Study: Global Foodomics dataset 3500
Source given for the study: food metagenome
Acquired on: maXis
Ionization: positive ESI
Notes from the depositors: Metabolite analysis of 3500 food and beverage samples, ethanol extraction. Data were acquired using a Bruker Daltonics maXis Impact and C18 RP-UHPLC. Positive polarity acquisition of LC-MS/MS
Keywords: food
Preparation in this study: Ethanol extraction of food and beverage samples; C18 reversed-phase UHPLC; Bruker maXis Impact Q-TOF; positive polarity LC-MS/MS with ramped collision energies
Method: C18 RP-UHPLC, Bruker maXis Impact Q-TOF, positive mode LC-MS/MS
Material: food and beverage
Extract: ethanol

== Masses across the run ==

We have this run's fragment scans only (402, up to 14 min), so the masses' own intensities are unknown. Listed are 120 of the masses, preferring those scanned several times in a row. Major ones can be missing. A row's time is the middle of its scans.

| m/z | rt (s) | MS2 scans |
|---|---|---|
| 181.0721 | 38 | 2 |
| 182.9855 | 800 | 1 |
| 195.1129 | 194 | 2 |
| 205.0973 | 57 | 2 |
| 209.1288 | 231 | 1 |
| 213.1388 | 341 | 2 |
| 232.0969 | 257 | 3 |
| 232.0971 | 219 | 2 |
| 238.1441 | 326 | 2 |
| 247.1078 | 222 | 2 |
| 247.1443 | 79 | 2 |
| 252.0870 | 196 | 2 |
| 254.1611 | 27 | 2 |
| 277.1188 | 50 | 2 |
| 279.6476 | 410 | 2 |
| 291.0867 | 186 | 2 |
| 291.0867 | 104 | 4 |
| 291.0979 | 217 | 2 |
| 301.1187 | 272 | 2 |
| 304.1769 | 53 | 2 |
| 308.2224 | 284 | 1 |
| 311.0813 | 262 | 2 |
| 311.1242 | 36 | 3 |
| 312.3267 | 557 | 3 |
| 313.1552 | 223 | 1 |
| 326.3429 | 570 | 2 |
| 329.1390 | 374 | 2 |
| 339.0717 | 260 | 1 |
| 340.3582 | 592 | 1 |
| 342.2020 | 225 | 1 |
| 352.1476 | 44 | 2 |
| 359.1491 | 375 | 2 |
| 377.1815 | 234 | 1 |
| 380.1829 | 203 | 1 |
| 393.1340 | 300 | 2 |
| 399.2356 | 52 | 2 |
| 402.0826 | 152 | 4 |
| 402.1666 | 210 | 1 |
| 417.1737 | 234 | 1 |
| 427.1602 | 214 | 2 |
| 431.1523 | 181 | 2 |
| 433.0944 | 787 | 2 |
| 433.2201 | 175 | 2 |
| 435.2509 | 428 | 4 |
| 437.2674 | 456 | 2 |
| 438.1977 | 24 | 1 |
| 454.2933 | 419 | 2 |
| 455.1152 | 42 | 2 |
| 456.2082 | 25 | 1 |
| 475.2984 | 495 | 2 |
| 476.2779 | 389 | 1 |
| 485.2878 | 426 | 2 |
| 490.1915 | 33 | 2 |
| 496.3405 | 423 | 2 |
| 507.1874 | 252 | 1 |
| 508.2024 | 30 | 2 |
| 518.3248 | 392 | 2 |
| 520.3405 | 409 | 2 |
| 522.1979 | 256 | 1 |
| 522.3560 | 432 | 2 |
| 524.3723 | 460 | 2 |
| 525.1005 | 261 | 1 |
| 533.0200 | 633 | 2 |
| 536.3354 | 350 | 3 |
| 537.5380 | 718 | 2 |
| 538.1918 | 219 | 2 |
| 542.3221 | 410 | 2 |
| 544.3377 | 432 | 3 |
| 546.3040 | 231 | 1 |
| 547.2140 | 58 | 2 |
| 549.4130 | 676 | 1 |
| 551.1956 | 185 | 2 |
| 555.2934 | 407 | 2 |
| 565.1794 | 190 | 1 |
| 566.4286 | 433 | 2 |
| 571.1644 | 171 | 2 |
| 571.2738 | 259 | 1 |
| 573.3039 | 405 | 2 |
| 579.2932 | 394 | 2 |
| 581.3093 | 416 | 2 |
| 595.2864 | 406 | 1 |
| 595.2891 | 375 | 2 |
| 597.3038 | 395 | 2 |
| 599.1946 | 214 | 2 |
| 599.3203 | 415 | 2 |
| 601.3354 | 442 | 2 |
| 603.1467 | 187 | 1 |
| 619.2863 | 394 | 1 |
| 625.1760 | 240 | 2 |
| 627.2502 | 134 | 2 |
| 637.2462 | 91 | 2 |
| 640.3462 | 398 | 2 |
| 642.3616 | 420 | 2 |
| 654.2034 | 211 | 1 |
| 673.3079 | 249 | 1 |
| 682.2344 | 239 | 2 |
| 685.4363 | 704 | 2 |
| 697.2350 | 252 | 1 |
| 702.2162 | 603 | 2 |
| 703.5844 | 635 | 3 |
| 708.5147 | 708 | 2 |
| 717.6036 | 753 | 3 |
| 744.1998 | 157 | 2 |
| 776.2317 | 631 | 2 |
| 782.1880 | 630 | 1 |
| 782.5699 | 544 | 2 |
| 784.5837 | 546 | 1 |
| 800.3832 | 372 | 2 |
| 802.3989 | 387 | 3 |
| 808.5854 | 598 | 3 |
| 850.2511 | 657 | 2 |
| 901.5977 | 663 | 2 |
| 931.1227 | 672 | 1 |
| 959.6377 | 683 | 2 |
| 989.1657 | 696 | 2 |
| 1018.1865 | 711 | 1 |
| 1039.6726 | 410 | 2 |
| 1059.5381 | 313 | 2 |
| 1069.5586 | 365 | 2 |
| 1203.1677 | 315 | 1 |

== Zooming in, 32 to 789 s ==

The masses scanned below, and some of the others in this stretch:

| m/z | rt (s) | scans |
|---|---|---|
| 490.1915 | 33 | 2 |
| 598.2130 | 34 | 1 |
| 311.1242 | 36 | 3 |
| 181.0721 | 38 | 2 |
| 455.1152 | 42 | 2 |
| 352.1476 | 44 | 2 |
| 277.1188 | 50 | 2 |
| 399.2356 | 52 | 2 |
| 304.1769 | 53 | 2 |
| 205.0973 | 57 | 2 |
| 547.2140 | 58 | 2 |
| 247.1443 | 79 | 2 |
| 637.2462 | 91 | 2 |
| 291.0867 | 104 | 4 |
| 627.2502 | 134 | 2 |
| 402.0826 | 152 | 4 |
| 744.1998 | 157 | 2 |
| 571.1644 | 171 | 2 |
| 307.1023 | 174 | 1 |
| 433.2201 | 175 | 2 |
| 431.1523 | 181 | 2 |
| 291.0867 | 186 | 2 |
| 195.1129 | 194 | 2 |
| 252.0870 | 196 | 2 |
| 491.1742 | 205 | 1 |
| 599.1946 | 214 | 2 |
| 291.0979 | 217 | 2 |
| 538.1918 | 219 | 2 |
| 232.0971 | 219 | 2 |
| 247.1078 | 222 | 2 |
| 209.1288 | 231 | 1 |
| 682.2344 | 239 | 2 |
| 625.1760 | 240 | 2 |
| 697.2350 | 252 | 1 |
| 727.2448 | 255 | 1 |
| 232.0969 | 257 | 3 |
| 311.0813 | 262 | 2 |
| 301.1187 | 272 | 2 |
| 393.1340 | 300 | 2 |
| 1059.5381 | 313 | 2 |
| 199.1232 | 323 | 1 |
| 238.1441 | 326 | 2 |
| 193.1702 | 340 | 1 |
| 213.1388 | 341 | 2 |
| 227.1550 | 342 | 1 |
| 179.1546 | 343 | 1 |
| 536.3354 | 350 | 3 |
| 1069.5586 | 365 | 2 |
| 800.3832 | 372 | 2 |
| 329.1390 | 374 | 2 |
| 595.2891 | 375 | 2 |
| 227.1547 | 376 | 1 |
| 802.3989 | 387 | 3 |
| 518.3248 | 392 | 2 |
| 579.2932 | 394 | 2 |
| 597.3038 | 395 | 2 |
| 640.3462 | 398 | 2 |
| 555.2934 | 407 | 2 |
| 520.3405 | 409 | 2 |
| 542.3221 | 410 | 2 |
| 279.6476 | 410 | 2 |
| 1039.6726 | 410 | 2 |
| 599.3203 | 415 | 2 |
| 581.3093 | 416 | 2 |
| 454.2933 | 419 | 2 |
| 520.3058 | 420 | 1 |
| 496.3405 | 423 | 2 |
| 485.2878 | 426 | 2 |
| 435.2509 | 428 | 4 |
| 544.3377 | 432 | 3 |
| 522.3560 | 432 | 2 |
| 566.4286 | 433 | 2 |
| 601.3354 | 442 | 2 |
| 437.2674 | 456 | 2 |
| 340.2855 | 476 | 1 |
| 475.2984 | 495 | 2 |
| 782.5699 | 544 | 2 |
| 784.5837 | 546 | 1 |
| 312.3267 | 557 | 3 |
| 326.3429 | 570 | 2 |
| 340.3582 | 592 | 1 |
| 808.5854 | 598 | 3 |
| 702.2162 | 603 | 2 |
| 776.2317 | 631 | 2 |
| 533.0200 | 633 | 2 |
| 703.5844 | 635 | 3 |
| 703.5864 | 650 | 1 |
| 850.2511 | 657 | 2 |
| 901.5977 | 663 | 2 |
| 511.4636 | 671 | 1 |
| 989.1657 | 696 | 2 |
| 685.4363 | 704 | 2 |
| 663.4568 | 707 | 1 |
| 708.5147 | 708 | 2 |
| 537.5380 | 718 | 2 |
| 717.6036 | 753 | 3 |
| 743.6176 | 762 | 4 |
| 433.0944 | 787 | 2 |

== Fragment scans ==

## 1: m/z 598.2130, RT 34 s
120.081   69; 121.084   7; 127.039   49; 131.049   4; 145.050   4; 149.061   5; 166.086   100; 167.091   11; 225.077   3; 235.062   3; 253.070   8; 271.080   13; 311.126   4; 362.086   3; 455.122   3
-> Low-mass fragments fit 127.039 C6H7O3+, 120.081 C8H10N+. No formula scored well. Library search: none.

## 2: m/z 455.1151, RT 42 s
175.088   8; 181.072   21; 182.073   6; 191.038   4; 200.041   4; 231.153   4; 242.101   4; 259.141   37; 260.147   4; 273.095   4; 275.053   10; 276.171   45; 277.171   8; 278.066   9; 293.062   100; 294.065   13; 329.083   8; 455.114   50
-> The ion is C18H24NaO12+. A better scan would help confirm this.

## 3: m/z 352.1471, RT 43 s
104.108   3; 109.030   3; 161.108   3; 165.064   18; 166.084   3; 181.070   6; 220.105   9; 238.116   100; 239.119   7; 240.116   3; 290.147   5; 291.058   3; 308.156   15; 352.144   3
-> C14H23N3NaO6+; most likely C14H23N3O6 as [M+Na]+. No structure assigned.
Peaks:
m/z 238.116 C9H17N3NaO3+
m/z 220.105 C9H15N3NaO2+
m/z 165.064 C6H10N2NaO2+

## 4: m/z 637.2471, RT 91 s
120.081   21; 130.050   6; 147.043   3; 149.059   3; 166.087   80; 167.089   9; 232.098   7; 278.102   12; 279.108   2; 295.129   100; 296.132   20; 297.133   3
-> Low-mass fragments fit 130.050 C5H8NO3+, 120.081 C8H10N+. No formula scored well. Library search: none.

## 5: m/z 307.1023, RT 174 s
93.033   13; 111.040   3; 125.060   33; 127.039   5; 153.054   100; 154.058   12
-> Tentative composition C12H19O9+. A better scan would help confirm this.
Chance of each structure:
CC(O)(CC(=O)O)CC(=O)OCC1OC(O)C(O)C(O)C1O as [M+H-H2O]+, p=0.28
OCC1=CC(O)C(O)C(OC2C(CO)OC(O)C(O)C2O)O1 as [M+H-H2O]+, p=0.03
CC(=O)OCC1OC(OC2COC(=O)C2)C(O)C(O)C1O as [M+H]+ (in silico), p=0.03
none of these, p=0.66
Peaks:
m/z 153.054 C8H9O3+
m/z 127.039 C6H7O3+
m/z 125.060 C7H9O2+
m/z 93.033 C6H5O+

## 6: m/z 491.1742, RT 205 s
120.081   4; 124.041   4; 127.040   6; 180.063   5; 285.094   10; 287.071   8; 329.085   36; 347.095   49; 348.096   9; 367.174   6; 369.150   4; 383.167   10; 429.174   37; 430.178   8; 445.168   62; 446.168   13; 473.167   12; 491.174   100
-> Precursor loses CH2O2 to 445.168. Low-mass fragments fit 120.081 C8H10N+. No formula scored well. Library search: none.

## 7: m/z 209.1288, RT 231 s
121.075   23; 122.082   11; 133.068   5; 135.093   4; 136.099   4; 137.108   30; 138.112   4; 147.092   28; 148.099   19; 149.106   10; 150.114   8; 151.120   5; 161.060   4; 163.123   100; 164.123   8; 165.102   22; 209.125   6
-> Tentative composition C11H17N2O2+. This spectrum alone may not be enough to confirm it.
Peaks:
m/z 165.102 C9H13N2O+ (C2H4O lost)
m/z 163.123 C10H15N2+ (CH2O2 lost)
m/z 148.099 C9H12N2+•
m/z 147.092 C9H11N2+ (C2H6O2 lost)
m/z 137.108 C8H13N2+ (C3H4O2 lost)
m/z 135.093 C8H11N2+ (C3H6O2 lost)

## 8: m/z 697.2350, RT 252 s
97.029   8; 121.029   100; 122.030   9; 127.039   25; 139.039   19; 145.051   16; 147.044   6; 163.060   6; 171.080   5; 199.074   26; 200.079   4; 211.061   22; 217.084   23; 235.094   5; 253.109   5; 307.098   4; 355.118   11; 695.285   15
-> C32H41O17+; most likely C32H40O17 as [M+H]+. No structure assigned.
Peaks:
m/z 355.118 C20H19O6+
m/z 307.098 C19H15O4+
m/z 211.061 C10H11O5+
m/z 171.080 C12H11O+
m/z 163.060 C6H11O5+
m/z 147.044 C9H7O2+
m/z 139.039 C7H7O3+
m/z 127.039 C6H7O3+
m/z 121.029 C7H5O2+
m/z 97.029 C5H5O2+

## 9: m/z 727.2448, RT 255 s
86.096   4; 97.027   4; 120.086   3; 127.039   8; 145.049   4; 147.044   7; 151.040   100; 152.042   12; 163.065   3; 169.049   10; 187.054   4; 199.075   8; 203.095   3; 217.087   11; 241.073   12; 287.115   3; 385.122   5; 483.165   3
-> Tentative composition C33H43O18+.
Peaks:
m/z 385.122 C28H17O2+
m/z 217.087 C13H13O3+
m/z 199.075 C13H11O2+
m/z 169.049 C8H9O4+
m/z 151.040 C8H7O3+
m/z 147.044 C9H7O2+
m/z 127.039 C6H7O3+

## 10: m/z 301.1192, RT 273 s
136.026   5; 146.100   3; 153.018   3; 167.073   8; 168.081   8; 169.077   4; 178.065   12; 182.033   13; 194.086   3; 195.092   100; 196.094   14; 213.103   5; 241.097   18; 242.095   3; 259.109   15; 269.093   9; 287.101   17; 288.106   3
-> C16H17N2O4+; most likely C16H16N2O4 as [M+H]+. No structure assigned.
Chance of each structure for C16H16N2O4 [M+H]+:
COC(=O)c1ccc(NC(Cc2ccccc2)C(=O)O)cn1 (in silico), p=0.22
none of these, p=0.78
Peaks:
m/z 269.093 C15H13N2O3+ (CH4O lost)
m/z 259.109 C14H15N2O3+ (C2H2O lost)
m/z 241.097 C14H13N2O2+ (C2H4O2 lost)
m/z 213.103 C13H13N2O+ (C3H4O3 lost)
m/z 195.092 C13H11N2+
m/z 182.033 C7H6N2O4+•
m/z 178.065 C13H8N+
m/z 169.077 C11H9N2+
m/z 168.081 C12H10N+

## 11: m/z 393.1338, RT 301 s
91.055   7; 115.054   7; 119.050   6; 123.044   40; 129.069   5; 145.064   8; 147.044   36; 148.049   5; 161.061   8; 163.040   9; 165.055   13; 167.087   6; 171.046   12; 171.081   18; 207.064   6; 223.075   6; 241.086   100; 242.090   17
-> C23H21O6+; most likely C23H20O6 as [M+H]+. No structure assigned.
Chance of each structure for C23H20O6 [M+H]+:
Oc1ccc(C2Oc3c(C=Cc4ccccc4)c(O)cc(O)c3CC2O)cc1O (in silico), p=0.17
none of these, p=0.83
Peaks:
m/z 241.086 C15H13O3+
m/z 223.075 C15H11O2+
m/z 171.081 C12H11O+
m/z 165.055 C9H9O3+
m/z 161.061 C10H9O2+
m/z 147.044 C9H7O2+
m/z 123.044 C7H7O2+
m/z 119.050 C8H7O+
m/z 115.054 C9H7+
m/z 91.055 C7H7+

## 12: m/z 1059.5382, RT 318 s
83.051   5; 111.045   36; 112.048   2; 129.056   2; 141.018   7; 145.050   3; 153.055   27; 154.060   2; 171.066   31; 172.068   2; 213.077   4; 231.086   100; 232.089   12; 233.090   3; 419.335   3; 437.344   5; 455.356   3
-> The ion is C52H83O22+. Likely class: Prenol lipids.
Peaks:
m/z 437.344 C30H45O2+
m/z 231.086 C10H15O6+
m/z 171.066 C8H11O4+
m/z 153.055 C8H9O3+
m/z 141.018 C6H5O4+
m/z 111.045 C6H7O2+

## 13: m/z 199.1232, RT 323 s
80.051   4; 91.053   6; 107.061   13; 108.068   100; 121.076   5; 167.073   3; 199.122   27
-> C13H15N2+; most likely C13H14N2 as [M+H]+. No structure assigned.
Peaks:
m/z 199.122 C13H15N2+ (precursor)
m/z 121.076 C7H9N2+ (C6H6 lost)
m/z 108.068 C6H8N2+•
m/z 107.061 C6H7N2+ (C7H8 lost)

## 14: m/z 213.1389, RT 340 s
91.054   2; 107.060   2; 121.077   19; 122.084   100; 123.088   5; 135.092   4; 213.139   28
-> C14H17N2+; most likely C14H16N2 as [M+H]+. No structure assigned.
Chance of each structure for C14H16N2 [M+H]+:
3,5-dimethyl-2-(2-phenylethyl)pyrazine, Cc1cnc(CCc2ccccc2)c(C)n1, p=0.09
2,5-dimethyl-3-(2-phenylethyl)pyrazine, Cc1cnc(C)c(CCc2ccccc2)n1 (in silico), p=0.03
none of these, p=0.88
Peaks:
m/z 213.139 C14H17N2+ (precursor)
m/z 135.092 C8H11N2+ (C6H6 lost)
m/z 122.084 C7H10N2+•
m/z 121.077 C7H9N2+ (C7H8 lost)

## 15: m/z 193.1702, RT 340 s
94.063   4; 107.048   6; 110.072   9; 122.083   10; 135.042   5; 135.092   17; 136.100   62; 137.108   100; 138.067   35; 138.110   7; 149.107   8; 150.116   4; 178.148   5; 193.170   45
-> C12H21N2+; most likely C12H20N2 as [M+H]+. No structure assigned.
Chance of each structure for C12H20N2 [M+H]+:
Pyrazine, trimethyl(3-methylbutyl)-, Cc1nc(C)c(CCC(C)C)nc1C, p=0.49
2,3,5-Trimethyl-6-(2-methylbutyl)pyrazine, CCC(C)Cc1nc(C)c(C)nc1C, p=0.15
none of these, p=0.36
Peaks:
m/z 193.170 C12H21N2+ (precursor)
m/z 149.107 C9H13N2+ (C3H8 lost)
m/z 137.108 C8H13N2+ (C4H8 lost)
m/z 136.100 C8H12N2+•
m/z 135.092 C8H11N2+ (C4H10 lost)

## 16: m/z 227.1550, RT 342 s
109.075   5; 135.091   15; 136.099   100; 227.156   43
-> C15H19N2+; most likely C15H18N2 as [M+H]+. No structure assigned.
Peaks:
m/z 227.156 C15H19N2+ (precursor)
m/z 136.099 C8H12N2+•
m/z 135.091 C8H11N2+ (C7H8 lost)

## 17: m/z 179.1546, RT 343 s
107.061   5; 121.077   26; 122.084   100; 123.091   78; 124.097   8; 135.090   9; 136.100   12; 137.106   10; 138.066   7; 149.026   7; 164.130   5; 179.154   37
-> C11H19N2+; most likely C11H18N2 as [M+H]+. No structure assigned.
Chance of each structure for C11H18N2 [M+H]+:
Cc1cnc(C)c(CCC(C)C)n1, p=0.48
3,5-dimethyl-2-(3-methylbutyl)pyrazine, Cc1cnc(CCC(C)C)c(C)n1, p=0.12
5-Isopentyl-2,3-dimethylpyrazine, Cc1ncc(CCC(C)C)nc1C, p=0.04
none of these, p=0.36
Peaks:
m/z 179.154 C11H19N2+ (precursor)
m/z 136.100 C8H12N2+•
m/z 123.091 C7H11N2+ (C4H8 lost)
m/z 122.084 C7H10N2+•
m/z 121.077 C7H9N2+ (C4H10 lost)
m/z 107.061 C6H7N2+ (C5H12 lost)

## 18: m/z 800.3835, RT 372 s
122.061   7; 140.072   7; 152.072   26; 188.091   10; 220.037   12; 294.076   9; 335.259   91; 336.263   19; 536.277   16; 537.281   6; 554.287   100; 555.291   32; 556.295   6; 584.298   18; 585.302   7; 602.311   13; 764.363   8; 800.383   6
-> Low-mass fragments fit 152.072 C8H10NO2+, 122.061 C7H8NO+. No formula scored well. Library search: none.

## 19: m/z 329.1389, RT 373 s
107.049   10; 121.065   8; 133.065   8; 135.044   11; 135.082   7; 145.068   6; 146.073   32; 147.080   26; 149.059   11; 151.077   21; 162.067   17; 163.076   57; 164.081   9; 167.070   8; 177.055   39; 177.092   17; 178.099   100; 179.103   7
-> The ion is C19H21O5+.
Chance of each structure:
Kadsurenin M, COc1ccc(C2Oc3c(OC)cc(C=O)cc3C2C)cc1OC as [M+H]+, p=0.05
COc1ccc(C2Oc3cc(C(C)=O)ccc3OC2C)cc1OC as [M+H]+ (in silico), p=0.04
COc1ccc(C(O)C(C)Oc2ccc(C=O)cc2OC)cc1OC as [M+H-H2O]+ (in silico), p=0.03
none of these, p=0.88
Peaks:
m/z 178.099 C11H14O2+•
m/z 177.092 C11H13O2+
m/z 177.055 C10H9O3+
m/z 167.070 C9H11O3+
m/z 163.076 C10H11O2+
m/z 162.067 C10H10O2+•
m/z 149.059 C9H9O2+
m/z 146.073 C10H10O+•
m/z 135.082 C9H11O+
m/z 135.044 C8H7O2+
m/z 133.065 C9H9O+
m/z 121.065 C8H9O+
m/z 107.049 C7H7O+

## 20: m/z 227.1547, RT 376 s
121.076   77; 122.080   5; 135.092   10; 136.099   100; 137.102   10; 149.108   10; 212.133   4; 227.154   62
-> C15H19N2+; most likely C15H18N2 as [M+H]+. No structure assigned. This spectrum alone may not be enough to confirm it.
Chance of each structure for C15H18N2 [M+H]+:
2,3,5-trimethyl-6-(2-phenylethyl)pyrazine, Cc1nc(C)c(CCc2ccccc2)nc1C, p=0.25
none of these, p=0.75
Peaks:
m/z 227.154 C15H19N2+ (precursor)
m/z 149.108 C9H13N2+ (C6H6 lost)
m/z 136.099 C8H12N2+•
m/z 135.092 C8H11N2+ (C7H8 lost)
m/z 121.076 C7H9N2+

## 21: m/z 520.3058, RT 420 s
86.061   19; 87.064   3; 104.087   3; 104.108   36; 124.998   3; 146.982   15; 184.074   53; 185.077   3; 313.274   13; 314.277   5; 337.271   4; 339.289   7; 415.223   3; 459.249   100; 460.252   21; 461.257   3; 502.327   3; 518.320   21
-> Low-mass fragments fit 104.108 C5H14NO+, 86.061 C4H8NO+. No formula scored well. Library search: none.

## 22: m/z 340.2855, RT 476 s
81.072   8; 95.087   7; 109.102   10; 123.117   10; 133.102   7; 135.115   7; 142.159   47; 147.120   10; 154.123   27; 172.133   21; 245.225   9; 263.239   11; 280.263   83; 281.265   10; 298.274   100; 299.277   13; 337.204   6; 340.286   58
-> The ion is C20H38NO3+.
Peaks:
m/z 340.286 C20H38NO3+ (precursor)
m/z 298.274 C18H36NO2+ (C2H2O lost)
m/z 280.263 C18H34NO+ (C2H4O2 lost)
m/z 172.133 C9H18NO2+
m/z 154.123 C9H16NO+
m/z 142.159 C9H20N+
m/z 133.102 C10H13+
m/z 123.117 C9H15+
m/z 109.102 C8H13+

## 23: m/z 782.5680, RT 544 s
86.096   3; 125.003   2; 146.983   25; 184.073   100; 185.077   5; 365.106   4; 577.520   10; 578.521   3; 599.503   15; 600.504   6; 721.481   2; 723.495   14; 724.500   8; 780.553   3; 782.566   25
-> The ion is C42H82NNaO8P+.
Peaks:
m/z 782.566 C42H82NNaO8P+ (precursor)
m/z 723.495 C39H73NaO8P+ (C3H9N lost)
m/z 146.983 C2H5NaO4P+

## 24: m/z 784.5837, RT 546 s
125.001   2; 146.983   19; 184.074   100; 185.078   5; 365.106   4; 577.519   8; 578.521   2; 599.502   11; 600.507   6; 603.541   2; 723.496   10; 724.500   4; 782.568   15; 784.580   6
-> C44H83NO8P+; most likely C44H82NO8P as [M+H]+. No structure assigned. Likely class: Glycerophospholipids.
Peaks:
m/z 784.580 C44H83NO8P+ (precursor)
m/z 599.502 C39H67O4+
m/z 577.519 C37H69O4+
m/z 184.074 C5H15NO4P+

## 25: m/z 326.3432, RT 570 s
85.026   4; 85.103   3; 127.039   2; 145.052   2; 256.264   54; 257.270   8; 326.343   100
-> [M+H]+ of C21H43NO; probably amylamine-C16:0, CCCCCCCCCCCCCCCC(=O)NCCCCC or a near isomer.
Chance of each structure for C21H43NO [M+H]+:
amylamine-C16:0, CCCCCCCCCCCCCCCC(=O)NCCCCC, p=0.16
none of these, p=0.84
Peaks:
m/z 326.343 C21H44NO+ (precursor)
m/z 256.264 C16H34NO+ (C5H10 lost)

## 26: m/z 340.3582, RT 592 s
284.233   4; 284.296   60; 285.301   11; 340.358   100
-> The ion is C22H46NO+.
Peaks:
m/z 340.358 C22H46NO+ (precursor)
m/z 284.296 C18H38NO+ (C4H8 lost)

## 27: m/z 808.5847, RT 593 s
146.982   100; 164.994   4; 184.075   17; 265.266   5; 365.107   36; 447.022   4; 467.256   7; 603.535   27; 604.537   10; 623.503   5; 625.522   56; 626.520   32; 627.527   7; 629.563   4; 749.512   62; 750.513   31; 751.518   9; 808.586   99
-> The ion is C44H84NNaO8P+. Likely class: Glycerophospholipids.
Peaks:
m/z 808.586 C44H84NNaO8P+ (precursor)
m/z 749.512 C41H75NaO8P+ (C3H9N lost)
m/z 625.522 C41H69O4+
m/z 467.256 C23H41NaO6P+
m/z 146.982 C2H5NaO4P+

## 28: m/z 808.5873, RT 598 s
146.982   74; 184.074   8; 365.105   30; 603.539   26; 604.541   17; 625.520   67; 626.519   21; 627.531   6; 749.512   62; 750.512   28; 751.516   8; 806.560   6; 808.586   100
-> The ion is C44H84NNaO8P+. Likely class: Glycerophospholipids.
Peaks:
m/z 808.586 C44H84NNaO8P+ (precursor)
m/z 749.512 C41H75NaO8P+ (C3H9N lost)
m/z 146.982 C2H5NaO4P+

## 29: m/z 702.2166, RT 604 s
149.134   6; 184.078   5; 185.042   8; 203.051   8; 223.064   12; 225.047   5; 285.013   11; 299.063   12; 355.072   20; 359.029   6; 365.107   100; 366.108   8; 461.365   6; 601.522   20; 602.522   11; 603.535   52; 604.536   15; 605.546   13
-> Reads as siloxane background ion. A better scan would help confirm this.

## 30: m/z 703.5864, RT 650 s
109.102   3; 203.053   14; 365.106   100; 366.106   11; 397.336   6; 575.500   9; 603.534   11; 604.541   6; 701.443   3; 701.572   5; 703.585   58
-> Tentative composition C42H80NaO6+. A better scan would help confirm this. Much of the strong signal is not assigned to this ion.

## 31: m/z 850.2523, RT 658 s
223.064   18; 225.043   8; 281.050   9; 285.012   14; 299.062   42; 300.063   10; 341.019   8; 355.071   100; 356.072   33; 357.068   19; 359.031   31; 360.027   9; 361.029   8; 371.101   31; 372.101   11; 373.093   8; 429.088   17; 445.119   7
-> Reads as siloxane background ion.

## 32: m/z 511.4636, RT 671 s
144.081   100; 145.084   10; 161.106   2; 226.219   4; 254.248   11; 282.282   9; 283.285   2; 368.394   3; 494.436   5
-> [M+H]+ of tryptamine-C24:0 (C34H58N2O); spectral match. CCCCCCCCCCCCCCCCCCCCCCCC(=O)NCCc1c[nH]c2ccccc12 Chain, branch and double-bond positions are not determined.
Peaks:
m/z 494.436 C34H56NO+ (NH3 lost)
m/z 144.081 C10H10N+

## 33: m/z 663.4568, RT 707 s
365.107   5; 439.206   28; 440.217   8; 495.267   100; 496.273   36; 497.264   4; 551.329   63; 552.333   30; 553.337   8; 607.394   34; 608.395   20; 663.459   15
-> [M+H]+, C42H63O4P, CC(C)(C)c1ccc(OP(=O)(Oc2ccc(C(C)(C)C)cc2C(C)(C)C)Oc2ccc(C(C)(C)C)cc2C(C)(C)C)c(C(C)(C)C)c1, Tris(2,4-di-tert-butylphenyl)phosphate [level 2] Stereochemistry is not determined.
Peaks:
m/z 663.459 C42H64O4P+ (precursor)
m/z 607.394 C38H56O4P+ (C4H8 lost)
m/z 551.329 C34H48O4P+
m/z 495.267 C30H40O4P+
m/z 439.206 C26H32O4P+

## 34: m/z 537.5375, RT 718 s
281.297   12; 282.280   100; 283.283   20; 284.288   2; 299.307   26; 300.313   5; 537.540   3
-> [M+H]+ of C34H68N2O2; a weak lead is N-[2-(hexadecanoylamino)ethyl]hexadecanamide, CCCCCCCCCCCCCCCC(=O)NCCNC(=O)CCCCCCCCCCCCCCC or something close to it.
Peaks:
m/z 537.540 C34H69N2O2+ (precursor)
m/z 299.307 C18H39N2O+
m/z 282.280 C18H36NO+

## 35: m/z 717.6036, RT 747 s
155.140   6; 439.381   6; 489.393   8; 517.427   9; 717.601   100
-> C45H81O6+; most likely C45H80O6 as [M+H]+. No structure assigned. Likely class: Glycerolipids.
Peaks:
m/z 717.601 C45H81O6+ (precursor)
m/z 517.427 C33H57O4+
m/z 489.393 C31H53O4+
m/z 439.381 C27H51O4+

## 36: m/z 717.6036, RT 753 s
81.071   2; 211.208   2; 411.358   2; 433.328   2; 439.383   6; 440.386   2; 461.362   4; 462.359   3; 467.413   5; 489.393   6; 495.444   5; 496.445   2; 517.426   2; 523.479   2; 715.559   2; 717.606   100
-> The ion is C43H82NaO6+.
Peaks:
m/z 717.606 C43H82NaO6+ (precursor)
m/z 517.426 C31H58NaO4+
m/z 495.444 C31H59O4+
m/z 489.393 C29H54NaO4+
m/z 467.413 C29H55O4+
m/z 461.362 C27H50NaO4+
m/z 81.071 C6H9+

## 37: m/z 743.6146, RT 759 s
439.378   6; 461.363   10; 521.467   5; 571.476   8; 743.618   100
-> Tentative composition C45H84NaO6+.

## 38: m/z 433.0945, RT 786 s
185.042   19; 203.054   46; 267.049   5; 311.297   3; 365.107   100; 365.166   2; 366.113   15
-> Tentative formulas, best first: C19H22NaO8S+ 0.13. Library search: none.

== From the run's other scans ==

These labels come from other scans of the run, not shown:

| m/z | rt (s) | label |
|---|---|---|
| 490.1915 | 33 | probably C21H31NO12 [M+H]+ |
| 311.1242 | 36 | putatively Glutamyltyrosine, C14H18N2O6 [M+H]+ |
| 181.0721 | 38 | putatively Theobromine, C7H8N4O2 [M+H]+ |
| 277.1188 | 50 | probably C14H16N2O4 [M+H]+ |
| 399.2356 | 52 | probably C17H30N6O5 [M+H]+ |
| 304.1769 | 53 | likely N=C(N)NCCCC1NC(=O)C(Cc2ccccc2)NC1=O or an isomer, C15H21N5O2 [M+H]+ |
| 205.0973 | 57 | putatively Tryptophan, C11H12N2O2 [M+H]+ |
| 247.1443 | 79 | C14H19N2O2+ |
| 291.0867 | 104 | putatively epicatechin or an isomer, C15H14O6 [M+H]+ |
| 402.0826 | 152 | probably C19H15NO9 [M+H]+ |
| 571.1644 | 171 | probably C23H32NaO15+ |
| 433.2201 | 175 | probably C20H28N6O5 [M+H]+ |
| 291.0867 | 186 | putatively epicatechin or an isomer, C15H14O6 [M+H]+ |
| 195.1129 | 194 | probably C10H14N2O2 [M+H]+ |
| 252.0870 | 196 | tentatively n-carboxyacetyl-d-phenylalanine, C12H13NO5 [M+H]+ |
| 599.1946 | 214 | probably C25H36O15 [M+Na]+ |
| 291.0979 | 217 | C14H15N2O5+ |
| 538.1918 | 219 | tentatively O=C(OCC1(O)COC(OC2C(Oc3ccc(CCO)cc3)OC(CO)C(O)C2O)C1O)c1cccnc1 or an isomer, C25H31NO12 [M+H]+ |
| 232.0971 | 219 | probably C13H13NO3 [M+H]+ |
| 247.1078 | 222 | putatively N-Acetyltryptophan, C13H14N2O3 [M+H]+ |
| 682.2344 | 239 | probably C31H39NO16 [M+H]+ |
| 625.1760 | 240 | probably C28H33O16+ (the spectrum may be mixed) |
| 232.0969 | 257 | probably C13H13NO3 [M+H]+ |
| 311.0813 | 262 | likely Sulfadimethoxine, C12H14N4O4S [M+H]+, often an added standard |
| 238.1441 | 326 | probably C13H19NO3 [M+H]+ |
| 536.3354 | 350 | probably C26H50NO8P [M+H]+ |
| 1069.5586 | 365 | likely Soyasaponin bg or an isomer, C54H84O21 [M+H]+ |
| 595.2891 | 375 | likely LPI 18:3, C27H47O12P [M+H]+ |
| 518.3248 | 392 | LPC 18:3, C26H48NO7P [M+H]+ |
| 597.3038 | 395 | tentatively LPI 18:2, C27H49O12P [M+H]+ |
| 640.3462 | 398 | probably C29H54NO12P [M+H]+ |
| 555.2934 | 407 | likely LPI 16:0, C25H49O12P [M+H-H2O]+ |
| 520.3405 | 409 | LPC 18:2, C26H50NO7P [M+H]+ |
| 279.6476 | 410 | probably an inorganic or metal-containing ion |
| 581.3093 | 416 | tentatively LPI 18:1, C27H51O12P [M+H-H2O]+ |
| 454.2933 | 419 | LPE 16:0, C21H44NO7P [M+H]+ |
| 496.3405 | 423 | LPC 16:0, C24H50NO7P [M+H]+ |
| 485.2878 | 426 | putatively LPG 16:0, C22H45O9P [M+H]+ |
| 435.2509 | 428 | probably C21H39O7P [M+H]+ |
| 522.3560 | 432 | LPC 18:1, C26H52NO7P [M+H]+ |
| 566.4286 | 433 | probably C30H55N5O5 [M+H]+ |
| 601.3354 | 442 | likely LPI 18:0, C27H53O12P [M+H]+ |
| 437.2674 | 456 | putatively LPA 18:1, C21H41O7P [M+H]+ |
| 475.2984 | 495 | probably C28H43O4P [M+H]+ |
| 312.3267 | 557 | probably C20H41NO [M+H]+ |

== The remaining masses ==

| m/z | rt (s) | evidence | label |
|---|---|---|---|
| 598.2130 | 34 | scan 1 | unlabelled |
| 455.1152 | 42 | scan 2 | probably C18H24NaO12+ |
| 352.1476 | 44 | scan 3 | probably C14H23N3O6 [M+Na]+ |
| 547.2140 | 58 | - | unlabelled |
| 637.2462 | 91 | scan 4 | unlabelled |
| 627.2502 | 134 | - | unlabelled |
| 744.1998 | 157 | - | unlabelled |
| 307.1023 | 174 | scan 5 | tentatively C12H19O9+ |
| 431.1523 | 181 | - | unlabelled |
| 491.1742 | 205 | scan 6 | unlabelled |
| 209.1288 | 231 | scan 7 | tentatively C11H17N2O2+ |
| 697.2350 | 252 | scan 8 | probably C32H40O17 [M+H]+ |
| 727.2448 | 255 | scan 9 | tentatively C33H43O18+ |
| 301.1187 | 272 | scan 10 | probably C16H16N2O4 [M+H]+ |
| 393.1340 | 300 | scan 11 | probably C23H20O6 [M+H]+ |
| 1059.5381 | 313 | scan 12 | C52H83O22+ |
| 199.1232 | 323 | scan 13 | probably C13H14N2 [M+H]+ |
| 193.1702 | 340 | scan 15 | probably C12H20N2 [M+H]+ |
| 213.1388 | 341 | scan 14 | probably C14H16N2 [M+H]+ |
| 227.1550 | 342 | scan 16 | probably C15H18N2 [M+H]+ |
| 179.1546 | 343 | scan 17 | probably C11H18N2 [M+H]+ |
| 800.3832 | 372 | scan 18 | unlabelled |
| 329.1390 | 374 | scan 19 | C19H21O5+ |
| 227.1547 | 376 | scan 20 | probably C15H18N2 [M+H]+ |
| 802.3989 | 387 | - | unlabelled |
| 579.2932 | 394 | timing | probably [M+H-H2O]+ of the molecule that gives 597.3038 (tentatively LPI 18:2) |
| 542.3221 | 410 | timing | probably [M+Na]+ of the molecule that gives 520.3405 (LPC 18:2) |
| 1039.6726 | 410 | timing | probably [2M+H]+ of the molecule that gives 520.3405 (LPC 18:2) |
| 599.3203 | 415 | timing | probably [M+H]+ of the molecule that gives 581.3093 (tentatively LPI 18:1) |
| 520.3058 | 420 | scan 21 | unlabelled |
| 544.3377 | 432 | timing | probably [M+Na]+ of the molecule that gives 522.3560 (LPC 18:1) |
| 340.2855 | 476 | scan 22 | C20H38NO3+ |
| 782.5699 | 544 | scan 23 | C42H82NNaO8P+ |
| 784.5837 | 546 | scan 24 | probably C44H82NO8P [M+H]+ |
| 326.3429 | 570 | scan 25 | likely amylamine-C16:0 or an isomer, C21H43NO [M+H]+, usually a lab contaminant |
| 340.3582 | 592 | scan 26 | C22H46NO+ |
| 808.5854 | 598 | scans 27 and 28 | C44H84NNaO8P+ |
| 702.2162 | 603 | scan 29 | probably a siloxane background ion |
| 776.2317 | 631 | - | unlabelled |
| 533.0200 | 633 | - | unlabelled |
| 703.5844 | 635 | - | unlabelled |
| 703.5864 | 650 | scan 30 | tentatively C42H80NaO6+ (the spectrum may be mixed) |
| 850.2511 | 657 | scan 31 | probably a siloxane background ion |
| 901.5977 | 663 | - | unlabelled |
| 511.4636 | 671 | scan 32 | putatively tryptamine-C24:0 or an isomer, C34H58N2O [M+H]+ |
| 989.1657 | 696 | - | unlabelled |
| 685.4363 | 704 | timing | probably [M+Na]+ of the molecule that gives 663.4568 (putatively Tris(2,4-di-tert-butylphenyl)phosphate), usually a lab contaminant |
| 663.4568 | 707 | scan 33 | putatively Tris(2,4-di-tert-butylphenyl)phosphate, C42H63O4P [M+H]+, usually a lab contaminant |
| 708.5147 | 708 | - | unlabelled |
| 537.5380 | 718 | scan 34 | tentatively N-[2-(hexadecanoylamino)ethyl]hexadecanamide or an isomer, C34H68N2O2 [M+H]+, usually a lab contaminant |
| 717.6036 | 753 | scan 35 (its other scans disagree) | probably C45H80O6 [M+H]+ |
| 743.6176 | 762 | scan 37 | tentatively C45H84NaO6+ |
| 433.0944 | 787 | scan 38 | unlabelled |

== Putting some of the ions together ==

- At 395 s, 2 masses probably come from one molecule, tentatively LPI 18:2 (C27H49O12P): 597.3038 [M+H]+ and 579.2932 [M+H-H2O]+.
- At 409 s, 3 masses probably come from one molecule, LPC 18:2 (C26H50NO7P): 520.3405 [M+H]+, 542.3221 [M+Na]+ and 1039.6726 [2M+H]+.
- At 416 s, 2 masses probably come from one molecule, tentatively LPI 18:1 (C27H51O12P): 581.3093 [M+H-H2O]+ and 599.3203 [M+H]+.
- At 432 s, 2 masses probably come from one molecule, LPC 18:1 (C26H52NO7P): 522.3560 [M+H]+ and 544.3377 [M+Na]+.
- At 707 s, 2 masses probably come from one molecule, putatively Tris(2,4-di-tert-butylphenyl)phosphate (C42H63O4P), usually a lab contaminant: 663.4568 [M+H]+ and 685.4363 [M+Na]+.